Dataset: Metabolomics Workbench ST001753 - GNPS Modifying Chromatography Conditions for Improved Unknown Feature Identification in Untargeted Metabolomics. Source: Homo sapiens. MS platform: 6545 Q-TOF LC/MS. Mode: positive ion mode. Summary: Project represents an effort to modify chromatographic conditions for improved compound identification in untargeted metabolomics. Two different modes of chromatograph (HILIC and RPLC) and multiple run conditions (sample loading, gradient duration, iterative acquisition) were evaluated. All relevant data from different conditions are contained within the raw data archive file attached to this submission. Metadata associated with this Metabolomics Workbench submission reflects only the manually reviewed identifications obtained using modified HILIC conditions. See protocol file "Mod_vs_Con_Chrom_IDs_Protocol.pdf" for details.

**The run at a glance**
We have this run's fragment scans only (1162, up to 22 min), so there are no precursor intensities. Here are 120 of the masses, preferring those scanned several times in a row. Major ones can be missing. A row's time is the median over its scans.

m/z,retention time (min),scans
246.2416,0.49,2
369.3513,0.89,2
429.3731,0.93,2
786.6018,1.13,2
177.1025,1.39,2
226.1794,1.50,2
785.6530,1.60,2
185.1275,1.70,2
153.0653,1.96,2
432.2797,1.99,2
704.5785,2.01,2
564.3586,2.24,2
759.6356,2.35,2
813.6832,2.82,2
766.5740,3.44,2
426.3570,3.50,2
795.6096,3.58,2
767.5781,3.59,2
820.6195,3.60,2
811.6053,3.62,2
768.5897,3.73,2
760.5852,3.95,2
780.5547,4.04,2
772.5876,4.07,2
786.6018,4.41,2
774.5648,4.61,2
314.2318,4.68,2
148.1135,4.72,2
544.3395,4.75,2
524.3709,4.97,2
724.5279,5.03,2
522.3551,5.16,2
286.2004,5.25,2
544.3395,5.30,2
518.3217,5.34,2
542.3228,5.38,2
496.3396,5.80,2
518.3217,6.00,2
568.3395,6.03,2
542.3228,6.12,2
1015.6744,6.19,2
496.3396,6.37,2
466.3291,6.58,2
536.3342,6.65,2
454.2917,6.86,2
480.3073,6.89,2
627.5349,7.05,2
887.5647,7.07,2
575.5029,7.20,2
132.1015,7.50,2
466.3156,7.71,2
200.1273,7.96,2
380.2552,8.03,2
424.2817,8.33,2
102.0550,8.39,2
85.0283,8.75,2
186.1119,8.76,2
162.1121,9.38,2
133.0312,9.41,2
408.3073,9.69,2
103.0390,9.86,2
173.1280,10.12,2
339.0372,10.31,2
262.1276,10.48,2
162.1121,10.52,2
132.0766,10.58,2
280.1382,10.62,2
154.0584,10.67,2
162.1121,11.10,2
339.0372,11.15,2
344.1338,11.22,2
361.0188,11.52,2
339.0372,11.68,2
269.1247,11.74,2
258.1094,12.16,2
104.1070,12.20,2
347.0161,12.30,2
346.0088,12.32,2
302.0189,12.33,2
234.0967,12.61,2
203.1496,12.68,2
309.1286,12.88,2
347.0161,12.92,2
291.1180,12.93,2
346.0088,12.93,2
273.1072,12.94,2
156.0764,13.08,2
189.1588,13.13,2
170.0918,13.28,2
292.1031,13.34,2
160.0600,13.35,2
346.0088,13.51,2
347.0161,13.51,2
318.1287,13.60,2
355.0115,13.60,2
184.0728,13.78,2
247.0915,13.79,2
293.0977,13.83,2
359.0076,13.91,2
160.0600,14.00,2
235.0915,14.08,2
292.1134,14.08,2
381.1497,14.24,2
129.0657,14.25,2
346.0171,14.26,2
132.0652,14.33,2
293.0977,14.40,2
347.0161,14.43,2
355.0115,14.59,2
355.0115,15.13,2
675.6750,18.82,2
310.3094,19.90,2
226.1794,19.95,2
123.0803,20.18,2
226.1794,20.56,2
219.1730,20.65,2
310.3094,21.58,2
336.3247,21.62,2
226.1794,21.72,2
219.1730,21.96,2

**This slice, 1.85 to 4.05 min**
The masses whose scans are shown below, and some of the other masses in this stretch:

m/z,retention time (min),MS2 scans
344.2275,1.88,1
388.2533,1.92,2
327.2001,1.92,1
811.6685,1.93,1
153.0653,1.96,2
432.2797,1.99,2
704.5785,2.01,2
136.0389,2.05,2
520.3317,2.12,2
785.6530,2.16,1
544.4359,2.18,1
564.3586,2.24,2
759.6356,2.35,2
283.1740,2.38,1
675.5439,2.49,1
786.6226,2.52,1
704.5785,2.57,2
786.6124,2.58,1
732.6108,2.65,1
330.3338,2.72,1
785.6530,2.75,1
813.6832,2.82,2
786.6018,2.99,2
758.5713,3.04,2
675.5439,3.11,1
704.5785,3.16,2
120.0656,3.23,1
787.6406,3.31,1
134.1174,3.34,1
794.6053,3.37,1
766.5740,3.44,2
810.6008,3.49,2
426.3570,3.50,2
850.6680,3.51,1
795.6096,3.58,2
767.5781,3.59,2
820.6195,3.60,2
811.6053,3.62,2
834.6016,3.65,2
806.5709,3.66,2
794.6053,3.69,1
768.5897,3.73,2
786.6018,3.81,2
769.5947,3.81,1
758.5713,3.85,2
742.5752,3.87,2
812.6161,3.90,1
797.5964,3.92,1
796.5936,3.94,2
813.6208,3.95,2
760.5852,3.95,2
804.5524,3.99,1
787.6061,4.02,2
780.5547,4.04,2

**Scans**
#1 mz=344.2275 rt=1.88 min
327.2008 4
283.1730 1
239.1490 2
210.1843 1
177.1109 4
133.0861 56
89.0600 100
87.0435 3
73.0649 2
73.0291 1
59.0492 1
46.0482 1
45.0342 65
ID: Fragment formulas: 133.0861 C6H13O3+, 89.0600 C4H9O2+, 45.0342 C2H5O+. heptaethylene glycol, OCCOCCOCCOCCOCCOCCOCCO or a close isomer (C14H30O8, [M+NH4]+). Class: Organooxygen compounds.
Structure candidates for C14H30O8 [M+NH4]+, most likely first:
heptaethylene glycol, OCCOCCOCCOCCOCCOCCOCCO: 0.48
none of these: 0.52

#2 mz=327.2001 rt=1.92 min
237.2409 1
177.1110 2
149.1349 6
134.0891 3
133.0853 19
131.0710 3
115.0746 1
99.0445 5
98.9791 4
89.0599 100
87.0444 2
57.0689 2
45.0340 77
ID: Elutes with scan 1, and together they fit one molecule, C14H30O8, as [M+NH4]+ there and [M+H]+ here. Peaks explained: 133.0853 C6H13O3+, 99.0445 C5H7O2+, 89.0599 C4H9O2+, 45.0340 C2H5O+. [M+H]+ of C14H30O8; probably heptaethylene glycol, OCCOCCOCCOCCOCCOCCOCCO or a near isomer. Class: Organooxygen compounds.
Structure candidates for C14H30O8 [M+H]+, most likely first:
heptaethylene glycol, OCCOCCOCCOCCOCCOCCOCCO: 0.46
none of these: 0.54

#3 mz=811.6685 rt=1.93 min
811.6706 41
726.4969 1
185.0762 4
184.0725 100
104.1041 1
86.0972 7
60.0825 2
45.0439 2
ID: sphingomyelin; SM 42:3;O2; C47H91N2O6P; [M+H]+.

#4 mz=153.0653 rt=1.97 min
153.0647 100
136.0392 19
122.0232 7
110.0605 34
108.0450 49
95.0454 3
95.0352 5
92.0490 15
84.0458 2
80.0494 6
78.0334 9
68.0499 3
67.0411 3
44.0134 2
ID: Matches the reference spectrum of N1-Methyl-2-pyridone-5-carboxamide. Formula C7H8N2O2, ion [M+H]+, structure Cn1cc(C(=N)O)ccc1=O. Class: Organoheterocyclic compounds > Pyridines and derivatives.

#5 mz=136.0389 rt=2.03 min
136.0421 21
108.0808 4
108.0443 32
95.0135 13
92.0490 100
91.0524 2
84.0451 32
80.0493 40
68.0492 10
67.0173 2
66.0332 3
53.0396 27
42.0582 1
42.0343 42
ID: Fragments: 92.0490 C6H6N+, 80.0493 C5H6N+. Composition C7H6NO2+; not identified further. Class: Pyridines and derivatives.

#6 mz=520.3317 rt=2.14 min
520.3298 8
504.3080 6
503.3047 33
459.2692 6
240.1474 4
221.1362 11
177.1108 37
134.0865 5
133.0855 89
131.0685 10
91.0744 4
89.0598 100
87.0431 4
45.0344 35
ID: [M+NH4]+ of C22H46O12. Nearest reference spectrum undecaethylene glycol, OCCOCCOCCOCCOCCOCCOCCOCCOCCOCCOCCO; the fit is partial, so an isomer is as likely. (Organic oxygen compounds > Organooxygen compounds)

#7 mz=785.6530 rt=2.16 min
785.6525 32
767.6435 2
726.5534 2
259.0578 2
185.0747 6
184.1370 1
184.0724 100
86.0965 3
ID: [M+H]+ of SM 40:2;O2, C45H89N2O6P (rule-based lipid annotation).

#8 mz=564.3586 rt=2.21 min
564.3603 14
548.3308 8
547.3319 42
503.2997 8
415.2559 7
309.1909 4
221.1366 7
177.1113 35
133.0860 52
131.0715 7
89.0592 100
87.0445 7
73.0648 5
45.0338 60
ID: Fragments: 133.0860 C6H13O3+, 89.0592 C4H9O2+. Level 3: C24H50O13 | [M+NH4]+ | dodecaethylene glycol or isomer | OCCOCCOCCOCCOCCOCCOCCOCCOCCOCCOCCOCCO. Belongs to Organic oxygen compounds / Organooxygen compounds.

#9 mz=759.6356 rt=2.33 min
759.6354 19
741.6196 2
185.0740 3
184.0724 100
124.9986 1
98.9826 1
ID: sphingomyelin; SM 38:1;O2; C43H87N2O6P; [M+H]+.

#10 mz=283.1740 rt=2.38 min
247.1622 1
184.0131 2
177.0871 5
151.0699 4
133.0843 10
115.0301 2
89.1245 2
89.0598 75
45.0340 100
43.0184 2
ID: Fragments: 89.0598 C4H9O2+, 45.0340 C2H5O+. Hexaethylene glycol, OCCOCCOCCOCCOCCOCCO or a close isomer (C12H26O7, [M+H]+). Class: Organooxygen compounds.
Structure candidates for C12H26O7 [M+H]+, most likely first:
Hexaethylene glycol, OCCOCCOCCOCCOCCOCCO: 0.48
none of these: 0.52

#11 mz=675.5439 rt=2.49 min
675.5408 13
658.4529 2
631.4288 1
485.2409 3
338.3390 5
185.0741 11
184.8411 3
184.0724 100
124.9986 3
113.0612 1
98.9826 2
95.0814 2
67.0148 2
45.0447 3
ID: [M+H]+ of SM 32:1;O2, C37H75N2O6P (rule-based lipid annotation). Only the total of carbons and double bonds is known.

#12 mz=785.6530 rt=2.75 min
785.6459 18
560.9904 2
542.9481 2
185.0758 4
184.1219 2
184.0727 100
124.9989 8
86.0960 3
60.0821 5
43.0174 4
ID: Peaks explained: 184.0727 C5H15NO4P+, 43.0174 C2H3O+. sphingomyelin; SM 40:2;O2; C45H89N2O6P; [M+H]+.

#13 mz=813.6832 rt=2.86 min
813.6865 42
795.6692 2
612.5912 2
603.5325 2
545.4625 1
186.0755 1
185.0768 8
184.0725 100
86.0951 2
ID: SM 42:2;O2, C47H93N2O6P, [M+H]+; sphingomyelin by its class-specific fragments.

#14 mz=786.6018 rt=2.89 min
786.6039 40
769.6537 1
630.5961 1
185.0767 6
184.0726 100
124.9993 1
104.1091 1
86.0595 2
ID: [M+H]+ of PC 36:2, C44H84NO8P (rule-based lipid annotation).

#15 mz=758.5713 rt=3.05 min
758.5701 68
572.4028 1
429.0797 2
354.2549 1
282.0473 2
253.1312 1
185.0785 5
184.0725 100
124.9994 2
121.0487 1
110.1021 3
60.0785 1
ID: phosphatidylcholine; PC 34:2; C42H80NO8P; [M+H]+. Sum composition; the individual chains are not resolved.

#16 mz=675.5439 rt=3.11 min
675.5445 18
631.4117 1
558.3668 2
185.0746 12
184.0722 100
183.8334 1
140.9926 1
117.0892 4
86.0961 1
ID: Lipid: SM 32:1;O2 (C37H75N2O6P, [M+H]+).

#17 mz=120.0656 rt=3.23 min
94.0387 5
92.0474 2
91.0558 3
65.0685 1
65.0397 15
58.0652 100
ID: Best ion formula, uncertain: C4H10NO3+. Class: Carboxylic acids and derivatives.

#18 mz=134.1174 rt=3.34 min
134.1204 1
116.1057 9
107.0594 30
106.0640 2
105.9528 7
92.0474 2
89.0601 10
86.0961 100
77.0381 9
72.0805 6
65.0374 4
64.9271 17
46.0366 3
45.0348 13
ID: Likely formula C6H15NO2 ([M+H]+, ion C6H16NO2+).

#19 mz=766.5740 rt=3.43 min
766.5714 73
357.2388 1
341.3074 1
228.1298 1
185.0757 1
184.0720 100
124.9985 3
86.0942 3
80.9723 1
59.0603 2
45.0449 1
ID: Level 3: PC O-36:5 | C44H80NO7P | [M+H]+. Sum composition; the individual chains are not resolved.

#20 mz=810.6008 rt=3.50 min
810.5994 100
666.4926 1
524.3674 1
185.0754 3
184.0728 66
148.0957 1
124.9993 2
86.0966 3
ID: phosphatidylcholine; PC 38:4; C46H84NO8P; [M+H]+.

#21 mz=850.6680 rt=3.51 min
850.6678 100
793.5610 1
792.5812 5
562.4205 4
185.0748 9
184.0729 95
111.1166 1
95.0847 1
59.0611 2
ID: Lipid: PC O-42:5 (C50H92NO7P, [M+H]+).

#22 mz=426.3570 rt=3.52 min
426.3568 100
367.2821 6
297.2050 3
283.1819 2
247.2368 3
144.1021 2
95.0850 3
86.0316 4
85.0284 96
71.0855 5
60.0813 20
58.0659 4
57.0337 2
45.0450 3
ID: Assigned ions: 367.2821 C22H39O4+, 85.0284 C4H5O2+, 60.0813 C3H10N+. Lipid: CAR 18:1 (C25H47NO4, [M+H]+).

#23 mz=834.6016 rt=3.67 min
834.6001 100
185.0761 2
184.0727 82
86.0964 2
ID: Lipid PC 40:6 (C48H84NO8P, [M+H]+); chains and positions are not fixed.

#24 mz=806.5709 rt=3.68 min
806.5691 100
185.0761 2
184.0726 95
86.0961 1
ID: Lipid PC 38:6 (C46H80NO8P, [M+H]+); chains and positions are not fixed.

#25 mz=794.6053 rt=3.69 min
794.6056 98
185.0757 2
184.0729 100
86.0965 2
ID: Likely formula C46H84NO7P ([M+H]+, ion C46H85NO7P+). Class: Glycerophospholipids.

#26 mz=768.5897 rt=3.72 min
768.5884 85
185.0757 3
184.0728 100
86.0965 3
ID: Lipid PC O-36:4 (C44H82NO7P, [M+H]+); chains and positions are not fixed.

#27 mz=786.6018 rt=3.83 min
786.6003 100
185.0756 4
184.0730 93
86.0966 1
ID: Composition C44H85NO8P+; not identified further. Class: Glycerophospholipids.

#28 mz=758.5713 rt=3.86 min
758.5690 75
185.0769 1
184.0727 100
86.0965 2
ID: Likely formula C42H80NO8P ([M+H]+, ion C42H81NO8P+). Class: Glycerophospholipids.

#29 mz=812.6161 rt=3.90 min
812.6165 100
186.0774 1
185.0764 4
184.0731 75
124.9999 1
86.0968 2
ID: Fragments are those of a phosphatidylcholine. Mass fits PC 38:3, C46H86NO8P, as [M+H]+.

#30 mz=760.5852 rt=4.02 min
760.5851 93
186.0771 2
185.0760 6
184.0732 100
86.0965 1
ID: Likely formula C42H82NO8P ([M+H]+, ion C42H83NO8P+). Class: Glycerophospholipids.

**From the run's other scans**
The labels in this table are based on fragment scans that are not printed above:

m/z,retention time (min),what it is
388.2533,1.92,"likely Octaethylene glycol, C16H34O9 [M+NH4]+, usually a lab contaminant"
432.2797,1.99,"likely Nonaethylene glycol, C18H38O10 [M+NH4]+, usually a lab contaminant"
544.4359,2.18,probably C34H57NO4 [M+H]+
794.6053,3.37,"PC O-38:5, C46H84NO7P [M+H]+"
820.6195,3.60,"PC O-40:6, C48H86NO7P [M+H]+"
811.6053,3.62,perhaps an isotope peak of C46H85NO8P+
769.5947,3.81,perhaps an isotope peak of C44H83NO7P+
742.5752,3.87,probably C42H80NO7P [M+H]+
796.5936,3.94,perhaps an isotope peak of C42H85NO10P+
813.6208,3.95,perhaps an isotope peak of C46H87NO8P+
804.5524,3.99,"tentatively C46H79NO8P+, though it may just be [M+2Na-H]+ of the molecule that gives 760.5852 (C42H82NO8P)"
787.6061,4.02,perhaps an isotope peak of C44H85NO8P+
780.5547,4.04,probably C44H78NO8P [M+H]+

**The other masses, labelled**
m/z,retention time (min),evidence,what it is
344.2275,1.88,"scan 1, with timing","probably [M+NH4]+ of the molecule that gives 327.2001 (likely heptaethylene glycol or an isomer), usually a lab contaminant"
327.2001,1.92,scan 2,"likely heptaethylene glycol or an isomer, C14H30O8 [M+H]+, usually a lab contaminant"
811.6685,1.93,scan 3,"SM 42:3;O2, C47H91N2O6P [M+H]+"
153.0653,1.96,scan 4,"putatively N1-Methyl-2-pyridone-5-carboxamide, C7H8N2O2 [M+H]+"
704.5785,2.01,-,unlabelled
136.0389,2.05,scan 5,C7H6NO2+
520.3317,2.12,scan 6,"tentatively undecaethylene glycol or an isomer, C22H46O12 [M+NH4]+, usually a lab contaminant"
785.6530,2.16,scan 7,"SM 40:2;O2, C45H89N2O6P [M+H]+"
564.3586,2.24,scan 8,"tentatively dodecaethylene glycol or an isomer, C24H50O13 [M+NH4]+, usually a lab contaminant"
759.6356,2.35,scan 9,"SM 38:1;O2, C43H87N2O6P [M+H]+"
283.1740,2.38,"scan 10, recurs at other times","Hexaethylene glycol or an isomer, C12H26O7 [M+H]+, usually a lab contaminant (perhaps background, or a peak's tail)"
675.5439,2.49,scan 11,"SM 32:1;O2, C37H75N2O6P [M+H]+"
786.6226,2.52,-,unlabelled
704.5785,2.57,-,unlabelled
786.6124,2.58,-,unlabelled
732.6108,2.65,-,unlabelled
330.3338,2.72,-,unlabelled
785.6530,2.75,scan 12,"SM 40:2;O2, C45H89N2O6P [M+H]+"
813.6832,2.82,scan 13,"SM 42:2;O2, C47H93N2O6P [M+H]+"
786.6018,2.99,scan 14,"PC 36:2, C44H84NO8P [M+H]+"
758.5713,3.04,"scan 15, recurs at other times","PC 34:2, C42H80NO8P [M+H]+ (perhaps background, or a peak's tail)"
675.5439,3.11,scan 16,"SM 32:1;O2, C37H75N2O6P [M+H]+"
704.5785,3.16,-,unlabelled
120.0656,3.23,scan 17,tentatively C4H10NO3+
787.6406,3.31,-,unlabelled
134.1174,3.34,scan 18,probably C6H15NO2 [M+H]+
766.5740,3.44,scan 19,"PC O-36:5, C44H80NO7P [M+H]+"
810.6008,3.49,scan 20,"PC 38:4, C46H84NO8P [M+H]+"
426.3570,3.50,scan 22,"CAR 18:1, C25H47NO4 [M+H]+"
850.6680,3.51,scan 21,"PC O-42:5, C50H92NO7P [M+H]+"
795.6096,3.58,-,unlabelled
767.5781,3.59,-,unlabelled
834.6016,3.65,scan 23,"PC 40:6, C48H84NO8P [M+H]+"
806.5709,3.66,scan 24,"PC 38:6, C46H80NO8P [M+H]+"
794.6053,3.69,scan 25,probably C46H84NO7P [M+H]+
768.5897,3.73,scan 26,"PC O-36:4, C44H82NO7P [M+H]+"
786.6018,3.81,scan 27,C44H85NO8P+
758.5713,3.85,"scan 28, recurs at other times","probably C42H80NO8P [M+H]+ (perhaps background, or a peak's tail)"
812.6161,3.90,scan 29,"PC 38:3, C46H86NO8P [M+H]+"
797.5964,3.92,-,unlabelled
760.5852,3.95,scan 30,probably C42H82NO8P [M+H]+

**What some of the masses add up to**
- At 1.92 min, 2 masses probably come from one molecule, likely heptaethylene glycol or an isomer (C14H30O8), usually a lab contaminant: 327.2001 [M+H]+ and 344.2275 [M+NH4]+.